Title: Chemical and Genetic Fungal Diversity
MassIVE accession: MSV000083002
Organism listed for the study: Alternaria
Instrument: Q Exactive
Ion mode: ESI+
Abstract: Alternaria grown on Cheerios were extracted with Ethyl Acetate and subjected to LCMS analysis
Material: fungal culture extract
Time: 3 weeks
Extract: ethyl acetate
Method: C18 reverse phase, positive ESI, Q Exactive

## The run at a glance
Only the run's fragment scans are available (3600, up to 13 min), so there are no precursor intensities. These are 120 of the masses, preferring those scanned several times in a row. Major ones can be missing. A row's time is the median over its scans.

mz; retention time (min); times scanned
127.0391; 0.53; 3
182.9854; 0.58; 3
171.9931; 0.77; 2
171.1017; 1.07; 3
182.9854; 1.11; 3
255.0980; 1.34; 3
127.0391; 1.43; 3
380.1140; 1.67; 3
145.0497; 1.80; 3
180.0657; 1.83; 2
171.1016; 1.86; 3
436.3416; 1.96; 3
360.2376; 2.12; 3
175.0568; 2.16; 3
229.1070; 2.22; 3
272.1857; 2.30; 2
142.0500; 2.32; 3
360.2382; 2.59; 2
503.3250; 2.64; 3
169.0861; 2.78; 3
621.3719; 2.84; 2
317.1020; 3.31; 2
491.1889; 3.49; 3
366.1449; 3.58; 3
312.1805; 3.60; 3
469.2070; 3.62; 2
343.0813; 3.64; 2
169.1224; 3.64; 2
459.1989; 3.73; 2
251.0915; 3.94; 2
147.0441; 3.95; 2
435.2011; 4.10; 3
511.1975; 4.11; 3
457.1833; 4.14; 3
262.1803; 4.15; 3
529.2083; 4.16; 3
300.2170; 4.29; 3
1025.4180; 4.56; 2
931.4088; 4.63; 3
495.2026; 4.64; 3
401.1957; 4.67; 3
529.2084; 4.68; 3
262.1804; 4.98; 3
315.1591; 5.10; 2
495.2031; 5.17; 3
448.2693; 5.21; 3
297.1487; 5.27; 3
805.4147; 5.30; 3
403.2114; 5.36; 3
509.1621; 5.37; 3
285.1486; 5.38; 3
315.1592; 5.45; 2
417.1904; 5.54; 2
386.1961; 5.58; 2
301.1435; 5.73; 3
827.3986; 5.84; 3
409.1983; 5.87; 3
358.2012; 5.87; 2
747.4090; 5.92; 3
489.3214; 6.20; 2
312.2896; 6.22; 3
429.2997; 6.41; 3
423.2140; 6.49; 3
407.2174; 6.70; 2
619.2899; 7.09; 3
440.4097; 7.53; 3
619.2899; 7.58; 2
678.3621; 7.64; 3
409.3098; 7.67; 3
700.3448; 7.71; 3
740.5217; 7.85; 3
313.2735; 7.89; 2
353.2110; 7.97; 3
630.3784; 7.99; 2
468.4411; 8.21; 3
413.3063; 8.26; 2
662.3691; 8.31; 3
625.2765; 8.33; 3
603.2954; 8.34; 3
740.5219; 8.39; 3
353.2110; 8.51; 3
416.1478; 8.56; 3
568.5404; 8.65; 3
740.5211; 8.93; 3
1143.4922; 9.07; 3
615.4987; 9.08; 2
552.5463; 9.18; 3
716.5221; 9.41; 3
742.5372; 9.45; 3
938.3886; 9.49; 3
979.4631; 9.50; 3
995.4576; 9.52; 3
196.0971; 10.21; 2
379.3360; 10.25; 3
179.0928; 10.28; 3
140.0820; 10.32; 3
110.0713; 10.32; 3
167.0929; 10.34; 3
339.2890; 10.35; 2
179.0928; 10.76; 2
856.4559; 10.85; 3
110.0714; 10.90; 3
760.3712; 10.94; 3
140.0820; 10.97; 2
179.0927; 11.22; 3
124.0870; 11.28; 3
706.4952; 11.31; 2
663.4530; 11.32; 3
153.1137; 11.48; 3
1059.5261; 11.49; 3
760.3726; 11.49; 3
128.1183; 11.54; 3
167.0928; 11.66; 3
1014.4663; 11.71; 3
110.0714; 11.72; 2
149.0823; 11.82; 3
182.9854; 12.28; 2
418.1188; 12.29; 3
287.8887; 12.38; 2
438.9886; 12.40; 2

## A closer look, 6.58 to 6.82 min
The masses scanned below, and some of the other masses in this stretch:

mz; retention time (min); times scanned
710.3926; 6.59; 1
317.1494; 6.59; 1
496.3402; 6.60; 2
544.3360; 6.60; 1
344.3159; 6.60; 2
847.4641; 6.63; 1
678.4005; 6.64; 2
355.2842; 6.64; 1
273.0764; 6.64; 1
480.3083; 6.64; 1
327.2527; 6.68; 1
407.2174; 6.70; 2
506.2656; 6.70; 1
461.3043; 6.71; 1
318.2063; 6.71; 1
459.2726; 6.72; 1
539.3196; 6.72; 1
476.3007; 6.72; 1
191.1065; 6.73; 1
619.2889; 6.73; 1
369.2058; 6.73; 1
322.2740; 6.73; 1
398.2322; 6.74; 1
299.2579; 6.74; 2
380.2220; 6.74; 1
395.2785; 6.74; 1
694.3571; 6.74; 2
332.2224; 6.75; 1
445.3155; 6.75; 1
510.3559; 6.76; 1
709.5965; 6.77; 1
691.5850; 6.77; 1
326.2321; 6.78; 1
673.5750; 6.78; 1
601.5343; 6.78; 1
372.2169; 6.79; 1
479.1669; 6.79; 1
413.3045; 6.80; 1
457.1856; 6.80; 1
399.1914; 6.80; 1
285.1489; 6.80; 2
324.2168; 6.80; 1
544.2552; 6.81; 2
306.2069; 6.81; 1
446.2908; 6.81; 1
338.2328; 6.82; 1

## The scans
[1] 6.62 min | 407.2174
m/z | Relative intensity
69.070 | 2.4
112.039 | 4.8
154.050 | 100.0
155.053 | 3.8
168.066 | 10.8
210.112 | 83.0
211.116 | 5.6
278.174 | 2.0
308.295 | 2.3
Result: By mass alone: 168.066 C8H10NO3+, 154.050 C7H8NO3+.

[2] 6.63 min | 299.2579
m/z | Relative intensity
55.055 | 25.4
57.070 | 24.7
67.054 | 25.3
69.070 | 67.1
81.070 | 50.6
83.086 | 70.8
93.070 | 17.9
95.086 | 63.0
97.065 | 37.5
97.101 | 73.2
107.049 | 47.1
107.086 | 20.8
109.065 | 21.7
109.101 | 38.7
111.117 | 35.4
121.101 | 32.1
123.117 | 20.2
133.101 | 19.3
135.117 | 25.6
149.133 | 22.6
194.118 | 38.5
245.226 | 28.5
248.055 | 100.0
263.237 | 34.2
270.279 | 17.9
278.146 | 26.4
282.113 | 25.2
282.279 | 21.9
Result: Composition C18H35O3+; not identified further.
Peak formulas, by exact mass: 55.055 = C4H7+ | 57.070 = C4H9+ | 67.054 = C5H7+ | 69.070 = C5H9+ | 81.070 = C6H9+ | 83.086 = C6H11+ | 93.070 = C7H9+ | 95.086 = C7H11+ | 97.065 = C6H9O+ | 97.101 = C7H13+ | 107.049 = C7H7O+ | 107.086 = C8H11+ | 109.065 = C7H9O+ | 109.101 = C8H13+ | 111.117 = C8H15+ | 121.101 = C9H13+ | 123.117 = C9H15+ | 133.101 = C10H13+ | 135.117 = C10H15+ | 149.133 = C11H17+ | 245.226 = C18H29+ | 263.237 = C18H31O+
Candidates for C18H34O3 [M+H]+, with the chance of each: FA 18:1+1O, CCCCCCCCC1OC1CCCCCCCC(=O)O (0.07) | something else (0.93)

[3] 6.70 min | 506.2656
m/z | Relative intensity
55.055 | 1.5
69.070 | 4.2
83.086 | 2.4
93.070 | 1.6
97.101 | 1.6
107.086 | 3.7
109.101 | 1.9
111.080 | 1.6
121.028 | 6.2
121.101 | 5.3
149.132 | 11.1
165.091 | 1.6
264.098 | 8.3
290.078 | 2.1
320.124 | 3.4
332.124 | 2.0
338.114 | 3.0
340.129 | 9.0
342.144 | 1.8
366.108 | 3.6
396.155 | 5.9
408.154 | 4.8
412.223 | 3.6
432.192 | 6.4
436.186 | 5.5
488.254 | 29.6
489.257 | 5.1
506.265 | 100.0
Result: Neutral losses: H2O to 488.254. Formula candidates: C29H36N3O5+ 0.64. If right, neutral C29H35N3O5, [M+H]+. Assuming C29H36N3O5+: peaks explained: 488.254 C29H34N3O4+, 436.186 C24H26N3O5+, 432.192 C25H26N3O4+, 412.223 C23H30N3O4+, 408.154 C22H22N3O5+, 396.155 C21H22N3O5+, 366.108 C19H16N3O5+, 342.144 C18H20N3O4+, 340.129 C18H18N3O4+, 338.114 C18H16N3O4+, 332.124 C16H18N3O5+, 320.124 C15H18N3O5+, 290.078 C13H12N3O5+, 264.098 C12H14N3O4+, 165.091 C10H13O2+, 149.132 C11H17+, 121.101 C9H13+, 121.028 C7H5O2+, 111.080 C7H11O+, 109.101 C8H13+, 107.086 C8H11+, 97.101 C7H13+, 93.070 C7H9+, 83.086 C6H11+, 69.070 C5H9+, 55.055 C4H7+.

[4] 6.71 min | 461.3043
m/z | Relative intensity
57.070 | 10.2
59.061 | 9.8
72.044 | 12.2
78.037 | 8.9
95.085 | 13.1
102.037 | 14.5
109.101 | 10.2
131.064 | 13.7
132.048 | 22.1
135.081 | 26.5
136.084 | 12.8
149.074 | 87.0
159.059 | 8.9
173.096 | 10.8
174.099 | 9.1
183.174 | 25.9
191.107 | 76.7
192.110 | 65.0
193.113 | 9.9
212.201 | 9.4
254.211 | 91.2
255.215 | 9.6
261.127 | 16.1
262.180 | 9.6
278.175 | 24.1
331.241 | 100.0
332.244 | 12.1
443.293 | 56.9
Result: Likely formula C23H44N2O5S ([M+H]+, ion C23H45N2O5S+).
Peak formulas, by exact mass: 57.070 = C4H9+ | 59.061 = C2H7N2+ | 72.044 = C3H6NO+ | 78.037 = C2H8NS+ | 95.085 = C7H11+ | 102.037 = C4H8NS+ | 109.101 = C8H13+ | 131.064 = C5H11N2S+ | 132.048 = C5H10NOS+ | 135.081 = C9H11O+ | 149.074 = C5H13N2OS+ | 159.059 = C6H11N2OS+ | 173.096 = C12H13O+ | 183.174 = C12H23O+ | 191.107 = C12H15O2+ | 212.201 = C13H26NO+ | 254.211 = C15H28NO2+ | 261.127 = C11H21N2O3S+ | 331.241 = C17H35N2O2S+ | 443.293 = C23H43N2O4S+
Candidates for C23H44N2O5S [M+H]+, with the chance of each: CCCCCCCCCCCC(=O)N(CCC(=O)NCCS)C(=O)C(O)C(C)(C)CO (0.24) | CCCCCCCCCCCC(=O)SCCNC(=O)CCNC(=O)C(O)C(C)(C)CO (in silico) (0.07) | something else (0.69)

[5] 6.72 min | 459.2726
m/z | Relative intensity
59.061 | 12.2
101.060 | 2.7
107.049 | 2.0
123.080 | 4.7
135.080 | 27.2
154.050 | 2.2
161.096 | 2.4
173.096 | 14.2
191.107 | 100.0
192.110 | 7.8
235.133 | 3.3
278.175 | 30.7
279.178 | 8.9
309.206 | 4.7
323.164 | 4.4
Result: [M+H]+ of C27H38O6; best candidate, uncertain: CCCCOCCOCC(O)COc1ccc(C(C)(C)c2ccc(OCC3CO3)cc2)cc1. Class: Benzene and substituted derivatives.
Peak formulas, by exact mass: 123.080 = C8H11O+ | 135.080 = C9H11O+ | 173.096 = C12H13O+ | 191.107 = C12H15O2+ | 309.206 = C18H29O4+
Candidates for C27H38O6 [M+H]+, with the chance of each: CCCCOCCOCC(O)COc1ccc(C(C)(C)c2ccc(OCC3CO3)cc2)cc1 (0.69) | something else (0.31)

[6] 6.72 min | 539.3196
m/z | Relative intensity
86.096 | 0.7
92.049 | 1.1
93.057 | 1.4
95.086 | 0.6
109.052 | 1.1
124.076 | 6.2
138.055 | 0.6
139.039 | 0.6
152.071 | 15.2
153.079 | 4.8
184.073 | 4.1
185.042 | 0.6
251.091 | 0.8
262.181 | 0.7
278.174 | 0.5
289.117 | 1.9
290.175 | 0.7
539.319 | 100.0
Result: By mass alone: 152.071 C8H10NO2+, 124.076 C7H10NO+, 92.049 C6H6N+.

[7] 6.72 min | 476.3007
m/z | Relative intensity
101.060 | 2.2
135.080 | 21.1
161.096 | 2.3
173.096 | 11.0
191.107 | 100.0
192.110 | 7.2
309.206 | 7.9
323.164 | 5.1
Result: Appears at about the same time as scan 5, and the two masses fit one molecule, C27H38O6, as [M+H]+ there and [M+NH4]+ here. [M+NH4]+ of C27H38O6, probably CCCCOCCOCC(O)COc1ccc(C(C)(C)c2ccc(OCC3CO3)cc2)cc1. Class: Benzene and substituted derivatives.
Peak formulas, by exact mass: 135.080 = C9H11O+ | 173.096 = C12H13O+ | 191.107 = C12H15O2+ (piece *C(C)(C)c1ccc(OCC2CO2)cc1) | 309.206 = C18H29O4+ (piece *C(C)(C)c1ccc(OCC(O)COCCOCCCC)cc1)
Candidates for C27H38O6 [M+NH4]+, with the chance of each: CCCCOCCOCC(O)COc1ccc(C(C)(C)c2ccc(OCC3CO3)cc2)cc1 (0.78) | something else (0.22)

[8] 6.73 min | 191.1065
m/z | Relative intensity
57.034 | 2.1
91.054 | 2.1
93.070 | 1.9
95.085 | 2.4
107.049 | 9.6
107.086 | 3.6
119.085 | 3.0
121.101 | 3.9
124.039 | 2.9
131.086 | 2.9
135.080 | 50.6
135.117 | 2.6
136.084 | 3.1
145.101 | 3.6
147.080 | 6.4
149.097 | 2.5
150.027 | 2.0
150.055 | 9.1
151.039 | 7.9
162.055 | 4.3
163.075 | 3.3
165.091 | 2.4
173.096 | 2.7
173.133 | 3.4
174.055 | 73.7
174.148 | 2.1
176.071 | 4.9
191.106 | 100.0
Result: Composition C12H15O2+; not identified further.

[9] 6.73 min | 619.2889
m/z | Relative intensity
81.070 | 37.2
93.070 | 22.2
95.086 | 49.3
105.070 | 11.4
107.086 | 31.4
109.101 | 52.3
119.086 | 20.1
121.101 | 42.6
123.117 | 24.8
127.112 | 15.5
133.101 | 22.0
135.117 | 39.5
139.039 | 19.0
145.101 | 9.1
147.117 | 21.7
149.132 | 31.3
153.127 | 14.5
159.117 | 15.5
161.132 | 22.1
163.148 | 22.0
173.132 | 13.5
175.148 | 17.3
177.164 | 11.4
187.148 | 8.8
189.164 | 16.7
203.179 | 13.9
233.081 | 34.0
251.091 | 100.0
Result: Best ion formula, uncertain: C34H44NaO9+. This ion alone may not settle the call.
Peak formulas, by exact mass: 81.070 = C6H9+ | 93.070 = C7H9+ | 95.086 = C7H11+ | 105.070 = C8H9+ | 107.086 = C8H11+ | 109.101 = C8H13+ | 119.086 = C9H11+ | 121.101 = C9H13+ | 123.117 = C9H15+ | 127.112 = C8H15O+ | 133.101 = C10H13+ | 135.117 = C10H15+ | 139.039 = C7H7O3+ | 145.101 = C11H13+ | 147.117 = C11H15+ | 149.132 = C11H17+ | 153.127 = C10H17O+ | 159.117 = C12H15+ | 161.132 = C12H17+ | 163.148 = C12H19+ | 173.132 = C13H17+ | 175.148 = C13H19+ | 177.164 = C13H21+ | 187.148 = C14H19+ | 189.164 = C14H21+ | 203.179 = C15H23+ | 233.081 = C13H13O4+ | 251.091 = C13H15O5+

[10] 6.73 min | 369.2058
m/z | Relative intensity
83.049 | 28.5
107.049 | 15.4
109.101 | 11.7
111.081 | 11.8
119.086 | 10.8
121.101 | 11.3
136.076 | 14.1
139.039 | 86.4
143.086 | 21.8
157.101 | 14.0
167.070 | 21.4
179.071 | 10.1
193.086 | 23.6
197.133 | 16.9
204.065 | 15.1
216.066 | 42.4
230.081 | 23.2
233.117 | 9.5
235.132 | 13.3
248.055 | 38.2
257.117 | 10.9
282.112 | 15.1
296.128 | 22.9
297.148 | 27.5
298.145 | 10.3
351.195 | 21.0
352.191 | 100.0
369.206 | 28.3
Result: Likely formula C23H28O4 ([M+H]+, ion C23H29O4+).
Peak formulas, by exact mass: 83.049 = C5H7O+ | 107.049 = C7H7O+ | 109.101 = C8H13+ | 111.081 = C7H11O+ | 119.086 = C9H11+ | 121.101 = C9H13+ | 139.039 = C7H7O3+ | 143.086 = C11H11+ | 157.101 = C12H13+ | 167.070 = C9H11O3+ | 179.071 = C10H11O3+ | 193.086 = C11H13O3+ | 197.133 = C15H17+ | 233.117 = C14H17O3+ | 235.132 = C14H19O3+ | 257.117 = C16H17O3+ | 297.148 = C19H21O3+ | 351.195 = C23H27O3+ | 369.206 = C23H29O4+ (precursor)

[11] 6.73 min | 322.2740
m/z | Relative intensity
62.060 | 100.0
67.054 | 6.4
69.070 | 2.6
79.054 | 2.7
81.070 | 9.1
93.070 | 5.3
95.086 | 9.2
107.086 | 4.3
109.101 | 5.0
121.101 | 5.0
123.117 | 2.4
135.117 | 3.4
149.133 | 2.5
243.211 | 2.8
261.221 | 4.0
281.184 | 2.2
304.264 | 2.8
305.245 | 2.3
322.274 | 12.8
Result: Tentatively the lipid NAE 18:3 (C20H35NO2, [M+H]+).
Peak formulas, by exact mass: 62.060 = C2H8NO+ | 67.054 = C5H7+ | 81.070 = C6H9+ | 93.070 = C7H9+ | 95.086 = C7H11+ | 107.086 = C8H11+ | 109.101 = C8H13+ | 121.101 = C9H13+ | 322.274 = C20H36NO2+ (precursor)

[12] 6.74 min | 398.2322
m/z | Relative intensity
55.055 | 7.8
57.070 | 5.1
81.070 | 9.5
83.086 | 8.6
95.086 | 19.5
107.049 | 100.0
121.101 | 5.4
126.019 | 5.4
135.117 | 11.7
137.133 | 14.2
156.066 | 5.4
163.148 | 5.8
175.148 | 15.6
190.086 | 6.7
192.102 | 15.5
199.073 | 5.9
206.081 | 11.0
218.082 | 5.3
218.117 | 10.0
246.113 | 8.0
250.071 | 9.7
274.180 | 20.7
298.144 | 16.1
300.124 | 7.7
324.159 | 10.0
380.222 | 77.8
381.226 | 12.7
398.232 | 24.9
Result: Likely formula C24H31NO4 ([M+H]+, ion C24H32NO4+).
Peak formulas, by exact mass: 55.055 = C4H7+ | 57.070 = C4H9+ | 81.070 = C6H9+ | 83.086 = C6H11+ | 95.086 = C7H11+ | 107.049 = C7H7O+ | 121.101 = C9H13+ | 126.019 = C5H4NO3+ | 135.117 = C10H15+ | 137.133 = C10H17+ | 156.066 = C7H10NO3+ | 163.148 = C12H19+ | 175.148 = C13H19+ | 190.086 = C11H12NO2+ | 192.102 = C11H14NO2+ | 206.081 = C11H12NO3+ | 218.082 = C12H12NO3+ | 218.117 = C13H16NO2+ | 246.113 = C14H16NO3+ | 274.180 = C17H24NO2+ | 298.144 = C18H20NO3+ | 300.124 = C17H18NO4+ | 324.159 = C20H22NO3+ | 380.222 = C24H30NO3+ | 398.232 = C24H32NO4+ (precursor)

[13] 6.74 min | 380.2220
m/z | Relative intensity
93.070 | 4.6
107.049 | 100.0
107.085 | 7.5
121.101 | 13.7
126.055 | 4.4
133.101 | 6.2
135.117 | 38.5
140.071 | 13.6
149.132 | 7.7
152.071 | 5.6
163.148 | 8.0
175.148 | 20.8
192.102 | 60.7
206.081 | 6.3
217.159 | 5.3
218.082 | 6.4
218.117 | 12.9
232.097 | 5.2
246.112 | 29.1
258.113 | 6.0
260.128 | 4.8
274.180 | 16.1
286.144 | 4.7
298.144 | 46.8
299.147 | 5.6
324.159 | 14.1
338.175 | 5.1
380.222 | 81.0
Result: Appears at about the same time as scan 12, and the two masses fit one molecule, C24H31NO4, as [M+H]+ there and [M+H-H2O]+ here. The ion is then C24H30NO3+.
Peak formulas, by exact mass: 93.070 = C7H9+ | 107.049 = C7H7O+ | 107.085 = C8H11+ | 121.101 = C9H13+ | 126.055 = C6H8NO2+ | 133.101 = C10H13+ | 135.117 = C10H15+ | 140.071 = C7H10NO2+ | 149.132 = C11H17+ | 152.071 = C8H10NO2+ | 163.148 = C12H19+ | 175.148 = C13H19+ | 192.102 = C11H14NO2+ | 206.081 = C11H12NO3+ | 217.159 = C15H21O+ | 218.082 = C12H12NO3+ | 218.117 = C13H16NO2+ | 232.097 = C13H14NO3+ | 246.112 = C14H16NO3+ | 258.113 = C15H16NO3+ | 260.128 = C15H18NO3+ | 274.180 = C17H24NO2+ | 286.144 = C17H20NO3+ | 298.144 = C18H20NO3+ | 324.159 = C20H22NO3+ | 338.175 = C21H24NO3+ | 380.222 = C24H30NO3+ (precursor)

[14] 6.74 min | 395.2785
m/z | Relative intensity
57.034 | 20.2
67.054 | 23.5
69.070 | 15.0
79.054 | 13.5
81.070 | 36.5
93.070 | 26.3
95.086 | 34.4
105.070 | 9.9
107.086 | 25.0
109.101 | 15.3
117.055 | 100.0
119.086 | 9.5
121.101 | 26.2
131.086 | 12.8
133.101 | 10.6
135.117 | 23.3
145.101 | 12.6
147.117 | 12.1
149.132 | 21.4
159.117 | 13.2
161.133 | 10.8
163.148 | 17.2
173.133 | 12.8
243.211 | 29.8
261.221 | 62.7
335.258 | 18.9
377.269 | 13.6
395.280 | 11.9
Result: Composition C23H39O5+; not identified further. Class: Glycerolipids.
Peak formulas, by exact mass: 57.034 = C3H5O+ | 67.054 = C5H7+ | 69.070 = C5H9+ | 79.054 = C6H7+ | 81.070 = C6H9+ | 93.070 = C7H9+ | 95.086 = C7H11+ | 105.070 = C8H9+ | 107.086 = C8H11+ | 109.101 = C8H13+ | 117.055 = C5H9O3+ | 119.086 = C9H11+ | 121.101 = C9H13+ | 131.086 = C10H11+ | 133.101 = C10H13+ | 135.117 = C10H15+ | 145.101 = C11H13+ | 147.117 = C11H15+ | 149.132 = C11H17+ | 159.117 = C12H15+ | 161.133 = C12H17+ | 163.148 = C12H19+ | 173.133 = C13H17+ | 243.211 = C18H27+ | 261.221 = C18H29O+ | 335.258 = C21H35O3+ | 377.269 = C23H37O4+ | 395.280 = C23H39O5+ (precursor)

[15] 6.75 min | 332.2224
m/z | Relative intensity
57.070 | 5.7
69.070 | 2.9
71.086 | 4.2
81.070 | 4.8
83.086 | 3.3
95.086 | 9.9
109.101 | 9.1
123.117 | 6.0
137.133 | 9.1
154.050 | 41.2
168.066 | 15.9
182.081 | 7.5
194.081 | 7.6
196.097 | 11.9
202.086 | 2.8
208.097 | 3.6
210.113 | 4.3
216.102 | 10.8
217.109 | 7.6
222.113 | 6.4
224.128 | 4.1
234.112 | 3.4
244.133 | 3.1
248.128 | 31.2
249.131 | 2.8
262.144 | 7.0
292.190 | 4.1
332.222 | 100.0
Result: Best ion formula, uncertain: C20H30NO3+.
Peak formulas, by exact mass: 57.070 = C4H9+ | 69.070 = C5H9+ | 71.086 = C5H11+ | 81.070 = C6H9+ | 83.086 = C6H11+ | 95.086 = C7H11+ | 109.101 = C8H13+ | 123.117 = C9H15+ | 137.133 = C10H17+ | 154.050 = C7H8NO3+ | 168.066 = C8H10NO3+ | 182.081 = C9H12NO3+ | 194.081 = C10H12NO3+ | 196.097 = C10H14NO3+ | 202.086 = C12H12NO2+ | 208.097 = C11H14NO3+ | 210.113 = C11H16NO3+ | 216.102 = C13H14NO2+ | 217.109 = C13H15NO2+• | 222.113 = C12H16NO3+ | 224.128 = C12H18NO3+ | 234.112 = C13H16NO3+ | 244.133 = C15H18NO2+ | 248.128 = C14H18NO3+ | 262.144 = C15H20NO3+ | 292.190 = C17H26NO3+ | 332.222 = C20H30NO3+ (precursor)

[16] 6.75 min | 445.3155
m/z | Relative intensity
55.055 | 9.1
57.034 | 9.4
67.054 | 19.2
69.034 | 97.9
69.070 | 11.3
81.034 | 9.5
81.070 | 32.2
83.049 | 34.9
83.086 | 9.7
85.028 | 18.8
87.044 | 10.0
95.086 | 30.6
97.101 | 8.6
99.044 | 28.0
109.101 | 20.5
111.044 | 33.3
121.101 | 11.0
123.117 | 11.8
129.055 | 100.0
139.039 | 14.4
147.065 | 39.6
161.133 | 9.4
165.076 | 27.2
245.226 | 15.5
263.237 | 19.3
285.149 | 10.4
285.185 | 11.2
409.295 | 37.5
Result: Tentatively the lipid FA 18:2 ester of mannitol (C24H44O7, [M+H]+).
Peak formulas, by exact mass: 55.055 = C4H7+ | 57.034 = C3H5O+ | 67.054 = C5H7+ | 69.034 = C4H5O+ | 69.070 = C5H9+ | 81.034 = C5H5O+ | 81.070 = C6H9+ | 83.049 = C5H7O+ | 83.086 = C6H11+ | 85.028 = C4H5O2+ | 87.044 = C4H7O2+ | 95.086 = C7H11+ | 97.101 = C7H13+ | 99.044 = C5H7O2+ | 109.101 = C8H13+ | 111.044 = C6H7O2+ | 121.101 = C9H13+ | 123.117 = C9H15+ | 129.055 = C6H9O3+ | 139.039 = C7H7O3+ | 147.065 = C6H11O4+ | 161.133 = C12H17+ | 165.076 = C6H13O5+ | 263.237 = C18H31O+ | 409.295 = C24H41O5+

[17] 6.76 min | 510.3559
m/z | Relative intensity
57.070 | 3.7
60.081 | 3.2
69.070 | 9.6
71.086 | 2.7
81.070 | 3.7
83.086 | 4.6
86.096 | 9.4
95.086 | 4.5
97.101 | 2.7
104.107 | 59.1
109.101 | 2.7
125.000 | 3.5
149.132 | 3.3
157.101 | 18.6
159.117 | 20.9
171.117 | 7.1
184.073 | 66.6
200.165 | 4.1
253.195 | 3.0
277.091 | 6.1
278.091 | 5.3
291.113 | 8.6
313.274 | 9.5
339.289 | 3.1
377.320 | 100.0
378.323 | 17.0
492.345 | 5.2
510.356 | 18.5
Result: Lipid: LPC 17:0 (C25H52NO7P, [M+H]+).
Peak formulas, by exact mass: 69.070 = C5H9+ | 83.086 = C6H11+ | 86.096 = C5H12N+ | 95.086 = C7H11+ | 104.107 = C5H14NO+ | 157.101 = C12H13+ | 159.117 = C12H15+ | 171.117 = C13H15+ | 184.073 = C5H15NO4P+ | 200.165 = C11H22NO2+ | 313.274 = C19H37O3+ | 492.345 = C25H51NO6P+ | 510.356 = C25H53NO7P+ (precursor)

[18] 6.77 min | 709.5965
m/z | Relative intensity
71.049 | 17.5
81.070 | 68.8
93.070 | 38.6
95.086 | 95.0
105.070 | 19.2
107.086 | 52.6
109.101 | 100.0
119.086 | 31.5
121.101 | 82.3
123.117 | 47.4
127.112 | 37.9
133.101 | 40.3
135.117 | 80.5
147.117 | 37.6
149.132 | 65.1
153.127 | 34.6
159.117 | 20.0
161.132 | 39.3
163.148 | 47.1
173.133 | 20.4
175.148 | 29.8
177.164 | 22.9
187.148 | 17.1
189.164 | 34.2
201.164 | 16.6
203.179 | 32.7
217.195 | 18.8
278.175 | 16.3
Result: Formula candidates: C43H81O7+ 0.80. If right, neutral C43H80O7, [M+H]+. Assuming C43H81O7+: assigned ions: 217.195 C16H25+, 203.179 C15H23+, 201.164 C15H21+, 189.164 C14H21+, 187.148 C14H19+, 177.164 C13H21+, 175.148 C13H19+, 173.133 C13H17+, 163.148 C12H19+, 161.132 C12H17+, 159.117 C12H15+, 153.127 C10H17O+, 149.132 C11H17+, 147.117 C11H15+, 135.117 C10H15+, 133.101 C10H13+, 127.112 C8H15O+, 123.117 C9H15+, 121.101 C9H13+, 119.086 C9H11+, 109.101 C8H13+, 107.086 C8H11+, 105.070 C8H9+, 95.086 C7H11+, 93.070 C7H9+, 81.070 C6H9+, 71.049 C4H7O+.

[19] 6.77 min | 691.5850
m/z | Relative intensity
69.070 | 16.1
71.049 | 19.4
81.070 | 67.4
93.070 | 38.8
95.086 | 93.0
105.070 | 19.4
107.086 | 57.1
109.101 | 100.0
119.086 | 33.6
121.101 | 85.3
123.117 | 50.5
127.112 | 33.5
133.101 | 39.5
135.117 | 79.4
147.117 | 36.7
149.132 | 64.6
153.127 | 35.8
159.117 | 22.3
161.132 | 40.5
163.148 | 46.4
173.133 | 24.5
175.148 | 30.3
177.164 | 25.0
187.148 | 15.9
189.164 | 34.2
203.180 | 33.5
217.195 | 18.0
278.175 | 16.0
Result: By mass alone: 173.133 C13H17+, 163.148 C12H19+, 161.132 C12H17+, 159.117 C12H15+, 153.127 C10H17O+, 149.132 C11H17+, 147.117 C11H15+, 135.117 C10H15+, 133.101 C10H13+, 127.112 C8H15O+, 123.117 C9H15+, 121.101 C9H13+, 119.086 C9H11+, 109.101 C8H13+, 107.086 C8H11+, 105.070 C8H9+, 95.086 C7H11+, 93.070 C7H9+, 81.070 C6H9+, 71.049 C4H7O+, 69.070 C5H9+. Formula candidates: C43H79O6+ 0.40. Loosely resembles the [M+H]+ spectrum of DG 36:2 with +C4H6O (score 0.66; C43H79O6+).

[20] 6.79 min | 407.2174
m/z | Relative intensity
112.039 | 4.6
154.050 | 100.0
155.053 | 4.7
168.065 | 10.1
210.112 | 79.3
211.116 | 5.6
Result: By mass alone: 168.065 C8H10NO3+, 154.050 C7H8NO3+.

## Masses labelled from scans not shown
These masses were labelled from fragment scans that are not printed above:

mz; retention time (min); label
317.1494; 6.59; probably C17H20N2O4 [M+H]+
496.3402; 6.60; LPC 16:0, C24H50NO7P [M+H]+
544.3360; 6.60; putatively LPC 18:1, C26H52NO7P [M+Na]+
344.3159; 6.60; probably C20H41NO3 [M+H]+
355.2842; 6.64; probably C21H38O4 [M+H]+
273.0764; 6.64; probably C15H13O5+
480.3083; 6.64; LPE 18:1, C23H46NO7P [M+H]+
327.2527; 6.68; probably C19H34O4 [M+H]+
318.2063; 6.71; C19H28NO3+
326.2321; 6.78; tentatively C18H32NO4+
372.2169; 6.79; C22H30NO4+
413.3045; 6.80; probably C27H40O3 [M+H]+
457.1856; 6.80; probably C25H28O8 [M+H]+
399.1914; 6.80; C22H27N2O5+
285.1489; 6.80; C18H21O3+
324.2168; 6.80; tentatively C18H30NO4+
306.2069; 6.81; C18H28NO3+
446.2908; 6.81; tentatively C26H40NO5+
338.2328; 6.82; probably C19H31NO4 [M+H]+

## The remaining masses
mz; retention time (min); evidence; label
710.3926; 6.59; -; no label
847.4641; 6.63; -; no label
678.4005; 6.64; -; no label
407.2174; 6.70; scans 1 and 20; no label
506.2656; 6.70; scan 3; no label
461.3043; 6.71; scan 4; probably C23H44N2O5S [M+H]+
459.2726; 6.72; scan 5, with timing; probably [M+H]+ of the molecule that gives 476.3007 (C27H38O6), usually a lab contaminant
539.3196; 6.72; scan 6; no label
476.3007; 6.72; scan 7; likely CCCCOCCOCC(O)COc1ccc(C(C)(C)c2ccc(OCC3CO3)cc2)cc1, C27H38O6 [M+NH4]+, usually a lab contaminant
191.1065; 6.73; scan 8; probably C12H15O2+
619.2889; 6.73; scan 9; tentatively C34H44NaO9+
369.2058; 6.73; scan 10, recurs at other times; probably C23H28O4 [M+H]+ (perhaps background, or a peak's tail)
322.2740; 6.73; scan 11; tentatively NAE 18:3, C20H35NO2 [M+H]+
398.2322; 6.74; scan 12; probably C24H31NO4 [M+H]+
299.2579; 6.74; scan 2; C18H35O3+
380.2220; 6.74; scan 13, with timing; probably [M+H-H2O]+ of the molecule that gives 398.2322 (C24H31NO4)
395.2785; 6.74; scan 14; C23H39O5+
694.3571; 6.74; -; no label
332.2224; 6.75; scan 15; tentatively C20H30NO3+
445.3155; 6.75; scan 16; tentatively FA 18:2 ester of mannitol, C24H44O7 [M+H]+
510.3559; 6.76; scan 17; LPC 17:0, C25H52NO7P [M+H]+
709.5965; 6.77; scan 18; no label
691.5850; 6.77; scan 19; no label
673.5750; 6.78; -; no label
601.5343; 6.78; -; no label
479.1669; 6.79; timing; probably [M+Na]+ of the molecule that gives 457.1856 (C25H28O8)
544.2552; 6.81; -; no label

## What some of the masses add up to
- At 6.72 min, 2 masses probably come from one molecule, likely CCCCOCCOCC(O)COc1ccc(C(C)(C)c2ccc(OCC3CO3)cc2)cc1 (C27H38O6), usually a lab contaminant: 476.3007 [M+NH4]+ and 459.2726 [M+H]+.
- At 6.74 min, 2 masses probably come from one molecule, C24H31NO4: 398.2322 [M+H]+ and 380.2220 [M+H-H2O]+.
- At 6.80 min, 2 masses probably come from one molecule, C25H28O8: 457.1856 [M+H]+ and 479.1669 [M+Na]+.